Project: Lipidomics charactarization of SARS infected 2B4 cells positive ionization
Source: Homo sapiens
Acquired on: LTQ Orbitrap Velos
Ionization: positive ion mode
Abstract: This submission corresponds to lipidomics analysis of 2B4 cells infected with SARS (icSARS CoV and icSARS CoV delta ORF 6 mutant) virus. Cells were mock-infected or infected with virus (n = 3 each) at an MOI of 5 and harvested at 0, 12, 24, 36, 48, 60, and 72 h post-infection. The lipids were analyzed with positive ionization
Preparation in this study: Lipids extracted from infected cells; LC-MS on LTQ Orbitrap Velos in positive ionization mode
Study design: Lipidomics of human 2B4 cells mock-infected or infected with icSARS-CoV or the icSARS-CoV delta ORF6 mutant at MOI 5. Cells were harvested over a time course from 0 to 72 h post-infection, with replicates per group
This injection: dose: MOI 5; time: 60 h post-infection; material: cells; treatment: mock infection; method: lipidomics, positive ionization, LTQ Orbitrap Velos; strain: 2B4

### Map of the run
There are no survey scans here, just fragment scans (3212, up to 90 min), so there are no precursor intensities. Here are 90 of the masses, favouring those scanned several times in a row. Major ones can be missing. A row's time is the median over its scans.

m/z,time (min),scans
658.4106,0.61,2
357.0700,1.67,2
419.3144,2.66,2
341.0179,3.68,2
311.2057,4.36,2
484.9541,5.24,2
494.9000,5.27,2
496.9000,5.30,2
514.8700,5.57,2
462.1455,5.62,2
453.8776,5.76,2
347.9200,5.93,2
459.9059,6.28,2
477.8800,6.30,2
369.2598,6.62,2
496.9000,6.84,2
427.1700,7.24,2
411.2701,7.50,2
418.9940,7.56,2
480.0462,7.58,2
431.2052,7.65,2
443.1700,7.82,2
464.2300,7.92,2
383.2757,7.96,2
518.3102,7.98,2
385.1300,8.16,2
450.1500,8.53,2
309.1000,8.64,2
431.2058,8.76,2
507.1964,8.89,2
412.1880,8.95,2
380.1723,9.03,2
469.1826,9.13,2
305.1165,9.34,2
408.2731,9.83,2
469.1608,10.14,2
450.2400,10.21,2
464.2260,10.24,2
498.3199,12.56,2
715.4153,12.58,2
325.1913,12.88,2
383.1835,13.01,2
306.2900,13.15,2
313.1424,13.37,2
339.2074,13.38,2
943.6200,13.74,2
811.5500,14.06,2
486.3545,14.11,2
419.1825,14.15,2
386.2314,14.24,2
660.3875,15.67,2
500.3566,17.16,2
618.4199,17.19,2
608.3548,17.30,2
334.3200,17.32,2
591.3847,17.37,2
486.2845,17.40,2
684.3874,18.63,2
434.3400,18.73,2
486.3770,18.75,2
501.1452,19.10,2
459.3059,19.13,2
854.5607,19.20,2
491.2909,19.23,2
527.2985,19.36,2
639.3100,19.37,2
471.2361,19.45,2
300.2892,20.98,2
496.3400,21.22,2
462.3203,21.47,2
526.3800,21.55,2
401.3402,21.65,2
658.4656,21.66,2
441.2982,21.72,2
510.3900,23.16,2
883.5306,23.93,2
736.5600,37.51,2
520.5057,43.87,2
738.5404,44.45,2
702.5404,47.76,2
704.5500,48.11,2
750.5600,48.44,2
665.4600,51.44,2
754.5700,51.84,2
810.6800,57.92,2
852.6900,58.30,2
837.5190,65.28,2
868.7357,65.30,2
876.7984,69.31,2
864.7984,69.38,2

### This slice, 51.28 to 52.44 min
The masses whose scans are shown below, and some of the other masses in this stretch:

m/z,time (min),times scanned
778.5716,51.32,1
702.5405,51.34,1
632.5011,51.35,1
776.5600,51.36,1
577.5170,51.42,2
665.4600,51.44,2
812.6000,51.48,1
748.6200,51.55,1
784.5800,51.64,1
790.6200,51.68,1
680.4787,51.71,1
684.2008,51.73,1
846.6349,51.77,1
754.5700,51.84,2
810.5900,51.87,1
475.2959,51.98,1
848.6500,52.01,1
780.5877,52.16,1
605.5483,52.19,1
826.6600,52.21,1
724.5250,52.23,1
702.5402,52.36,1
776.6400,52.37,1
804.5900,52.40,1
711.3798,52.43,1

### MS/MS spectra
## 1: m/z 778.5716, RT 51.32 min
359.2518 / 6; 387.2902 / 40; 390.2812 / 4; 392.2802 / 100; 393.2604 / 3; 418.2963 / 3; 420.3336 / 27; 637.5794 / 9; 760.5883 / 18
Best ion formula, uncertain: C45H81NO7P+. Likely class: Glycerophospholipids.
Annotated peaks:
392.2802: C23H38NO4+
387.2902: C25H39O3+

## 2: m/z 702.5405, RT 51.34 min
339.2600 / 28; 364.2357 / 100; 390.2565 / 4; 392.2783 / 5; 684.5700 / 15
Best ion formula, uncertain: C39H77NO7P+. A better scan would help confirm this.

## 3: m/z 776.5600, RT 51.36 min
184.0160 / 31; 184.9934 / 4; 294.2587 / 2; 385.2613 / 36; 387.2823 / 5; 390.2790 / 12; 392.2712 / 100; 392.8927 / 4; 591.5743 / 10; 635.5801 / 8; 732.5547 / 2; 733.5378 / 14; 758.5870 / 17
Best ion formula, uncertain: C45H79NO7P+. A better scan would help confirm this.
Annotated peaks:
635.5801: C44H75O2+
591.5743: C39H75O3+
184.0160: C7H7NO3P+

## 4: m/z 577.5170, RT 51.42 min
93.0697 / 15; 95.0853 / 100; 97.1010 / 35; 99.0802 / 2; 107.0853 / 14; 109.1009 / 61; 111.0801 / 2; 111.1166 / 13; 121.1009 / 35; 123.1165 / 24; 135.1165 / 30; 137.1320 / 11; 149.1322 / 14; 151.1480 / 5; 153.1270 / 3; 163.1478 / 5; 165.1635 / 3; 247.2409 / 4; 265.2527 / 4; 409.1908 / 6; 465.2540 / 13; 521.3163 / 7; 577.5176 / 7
Ion formula C37H69O4+; adduct and structure open. Likely class: Glycerolipids.
Annotated peaks:
577.5176: precursor
265.2527: C18H33O+
163.1478: C12H19+
151.1480: C11H19+
149.1322: C11H17+
137.1320: C10H17+
135.1165: C10H15+
123.1165: C9H15+
121.1009: C9H13+
111.1166: C8H15+
109.1009: C8H13+
107.0853: C8H11+
97.1010: C7H13+
95.0853: C7H11+
93.0697: C7H9+

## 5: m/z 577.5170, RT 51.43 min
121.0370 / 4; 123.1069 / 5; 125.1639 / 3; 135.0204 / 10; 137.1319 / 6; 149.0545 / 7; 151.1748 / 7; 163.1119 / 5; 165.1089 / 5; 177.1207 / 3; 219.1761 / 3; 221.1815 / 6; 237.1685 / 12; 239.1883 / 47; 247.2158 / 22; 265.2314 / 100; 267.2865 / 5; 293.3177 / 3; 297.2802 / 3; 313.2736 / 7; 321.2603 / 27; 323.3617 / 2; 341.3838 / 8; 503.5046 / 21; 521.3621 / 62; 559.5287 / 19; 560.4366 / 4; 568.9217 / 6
Ion formula C37H69O4+; adduct and structure open. A better scan would help confirm this. Much of the strong signal is not assigned to this ion.

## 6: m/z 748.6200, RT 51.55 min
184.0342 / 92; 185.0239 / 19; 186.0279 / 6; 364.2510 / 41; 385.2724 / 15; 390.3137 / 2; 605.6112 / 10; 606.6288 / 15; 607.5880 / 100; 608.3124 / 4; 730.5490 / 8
A weak lead: PE O-37:0, C42H86NO7P, [M+H]+. A better scan would help confirm this.

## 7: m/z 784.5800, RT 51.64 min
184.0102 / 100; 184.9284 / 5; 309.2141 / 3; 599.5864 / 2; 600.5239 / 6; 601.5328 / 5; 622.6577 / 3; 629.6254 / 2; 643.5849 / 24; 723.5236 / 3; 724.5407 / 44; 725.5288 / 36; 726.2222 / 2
Best ion formula, uncertain: C44H83NO8P+. A better scan would help confirm this.

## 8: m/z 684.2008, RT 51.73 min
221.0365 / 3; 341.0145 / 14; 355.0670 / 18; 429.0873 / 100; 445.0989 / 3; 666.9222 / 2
Likely siloxane background ion. A better scan would help confirm this.

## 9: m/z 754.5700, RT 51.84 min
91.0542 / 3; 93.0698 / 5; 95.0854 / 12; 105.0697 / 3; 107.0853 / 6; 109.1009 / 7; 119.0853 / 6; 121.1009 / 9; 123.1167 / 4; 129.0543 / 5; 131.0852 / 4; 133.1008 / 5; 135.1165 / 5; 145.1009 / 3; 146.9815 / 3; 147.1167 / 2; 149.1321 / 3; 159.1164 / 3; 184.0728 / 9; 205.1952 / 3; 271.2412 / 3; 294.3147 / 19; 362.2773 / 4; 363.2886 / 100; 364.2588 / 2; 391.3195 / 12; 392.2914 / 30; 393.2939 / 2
Ion formula C43H81NO7P+; adduct and structure open. Likely class: Glycerophospholipids.
Annotated peaks:
391.3195: C25H43O3+
363.2886: C23H39O3+
362.2773: C19H41NO3P+
294.3147: C20H40N+
184.0728: C5H15NO4P+
135.1165: C10H15+
133.1008: C10H13+
131.0852: C10H11+
129.0543: C6H9O3+
121.1009: C9H13+
119.0853: C9H11+
109.1009: C8H13+
107.0853: C8H11+
95.0854: C7H11+
93.0698: C7H9+

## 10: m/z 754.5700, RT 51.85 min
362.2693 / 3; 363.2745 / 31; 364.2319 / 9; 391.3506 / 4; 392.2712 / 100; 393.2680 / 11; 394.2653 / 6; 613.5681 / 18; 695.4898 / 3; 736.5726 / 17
Ion formula C43H81NO7P+; adduct and structure open. Likely class: Glycerophospholipids. A better scan would help confirm this.
Annotated peaks:
613.5681: C38H78O3P+

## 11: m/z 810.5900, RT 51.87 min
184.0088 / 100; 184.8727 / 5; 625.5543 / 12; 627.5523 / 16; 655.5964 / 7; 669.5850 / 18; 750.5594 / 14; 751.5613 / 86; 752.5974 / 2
Best ion formula, uncertain: C46H85NO8P+. A better scan would help confirm this.
Annotated peaks:
751.5613: C44H80O7P+ (C2H5NO lost)
669.5850: C44H77O4+
625.5543: C42H73O3+

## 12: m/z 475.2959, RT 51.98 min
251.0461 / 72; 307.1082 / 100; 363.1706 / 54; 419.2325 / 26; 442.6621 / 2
Likely formula C28H43O4P ([M+H]+, ion C28H44O4P+). Likely class: Organic phosphoric acids and derivatives.
Possible structures for C28H43O4P [M+H]+ (probability):
bis(2,4-ditert-butylphenyl) hydrogen phosphate, CC(C)(C)c1ccc(OP(=O)(O)Oc2ccc(C(C)(C)C)cc2C(C)(C)C)c(C(C)(C)C)c1 0.36
something else 0.64
Annotated peaks:
419.2325: C24H36O4P+ (C4H8 lost)
363.1706: C20H28O4P+
307.1082: C16H20O4P+

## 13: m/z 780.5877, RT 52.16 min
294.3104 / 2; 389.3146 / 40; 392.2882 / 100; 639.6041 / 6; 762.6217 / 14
Best ion formula, uncertain: C45H83NO7P+. Likely class: Glycerophospholipids.
Annotated peaks:
392.2882: C20H43NO4P+
389.3146: C22H46O3P+

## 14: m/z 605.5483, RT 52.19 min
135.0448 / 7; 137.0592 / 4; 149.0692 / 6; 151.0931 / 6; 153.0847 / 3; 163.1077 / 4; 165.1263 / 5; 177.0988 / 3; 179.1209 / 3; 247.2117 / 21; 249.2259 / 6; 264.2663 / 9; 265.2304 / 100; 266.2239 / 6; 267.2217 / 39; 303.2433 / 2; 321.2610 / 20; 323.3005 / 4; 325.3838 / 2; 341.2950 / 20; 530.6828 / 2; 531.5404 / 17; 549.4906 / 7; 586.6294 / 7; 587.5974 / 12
Best ion formula, uncertain: C39H73O4+. A better scan would help confirm this.

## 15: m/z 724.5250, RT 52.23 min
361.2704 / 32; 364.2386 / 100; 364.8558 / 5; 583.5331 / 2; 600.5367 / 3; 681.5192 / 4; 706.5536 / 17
Best ion formula, uncertain: C41H75NO7P+. Likely class: Glycerophospholipids.
Annotated peaks:
681.5192: C40H74O6P+ (HNCO lost)
361.2704: C23H37O3+

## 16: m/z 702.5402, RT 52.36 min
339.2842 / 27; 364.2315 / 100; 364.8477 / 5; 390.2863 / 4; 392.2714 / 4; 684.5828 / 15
Best ion formula, uncertain: C39H77NO7P+.

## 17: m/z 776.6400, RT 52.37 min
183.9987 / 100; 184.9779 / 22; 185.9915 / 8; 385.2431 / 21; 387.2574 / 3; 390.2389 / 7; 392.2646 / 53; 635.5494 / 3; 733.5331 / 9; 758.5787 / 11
Best ion formula, uncertain: C44H91NO7P+. A better scan would help confirm this.

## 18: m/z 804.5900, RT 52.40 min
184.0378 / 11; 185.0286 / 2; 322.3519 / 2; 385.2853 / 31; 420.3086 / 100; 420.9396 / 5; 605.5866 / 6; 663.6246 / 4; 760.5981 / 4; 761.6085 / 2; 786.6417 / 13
Best ion formula, uncertain: C47H83NO7P+. A better scan would help confirm this.
Annotated peaks:
605.5866: C40H77O3+
420.3086: C25H42NO4+

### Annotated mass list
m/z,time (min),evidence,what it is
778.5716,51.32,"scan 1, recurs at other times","tentatively C45H81NO7P+ (perhaps background, or a peak's tail)"
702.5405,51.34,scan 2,tentatively C39H77NO7P+
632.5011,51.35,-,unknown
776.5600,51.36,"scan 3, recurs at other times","tentatively C45H79NO7P+ (perhaps background, or a peak's tail)"
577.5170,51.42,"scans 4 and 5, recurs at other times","C37H69O4+ (perhaps background, or a peak's tail)"
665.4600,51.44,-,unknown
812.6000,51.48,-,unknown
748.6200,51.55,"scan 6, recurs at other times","tentatively PE O-37:0, C42H86NO7P [M+H]+ (perhaps background, or a peak's tail)"
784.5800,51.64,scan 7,tentatively C44H83NO8P+
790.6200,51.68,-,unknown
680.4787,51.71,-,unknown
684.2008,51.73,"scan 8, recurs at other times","probably a siloxane background ion (perhaps background, or a peak's tail)"
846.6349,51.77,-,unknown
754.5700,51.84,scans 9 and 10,C43H81NO7P+
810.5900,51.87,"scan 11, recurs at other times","tentatively C46H85NO8P+ (perhaps background, or a peak's tail)"
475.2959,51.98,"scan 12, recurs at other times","probably C28H43O4P [M+H]+ (perhaps background, or a peak's tail)"
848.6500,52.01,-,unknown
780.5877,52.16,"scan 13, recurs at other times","tentatively C45H83NO7P+ (perhaps background, or a peak's tail)"
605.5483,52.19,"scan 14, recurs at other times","tentatively C39H73O4+ (perhaps background, or a peak's tail)"
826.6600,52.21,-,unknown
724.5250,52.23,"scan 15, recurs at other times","tentatively C41H75NO7P+ (perhaps background, or a peak's tail)"
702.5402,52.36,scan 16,tentatively C39H77NO7P+
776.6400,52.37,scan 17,tentatively C44H91NO7P+
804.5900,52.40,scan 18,tentatively C47H83NO7P+
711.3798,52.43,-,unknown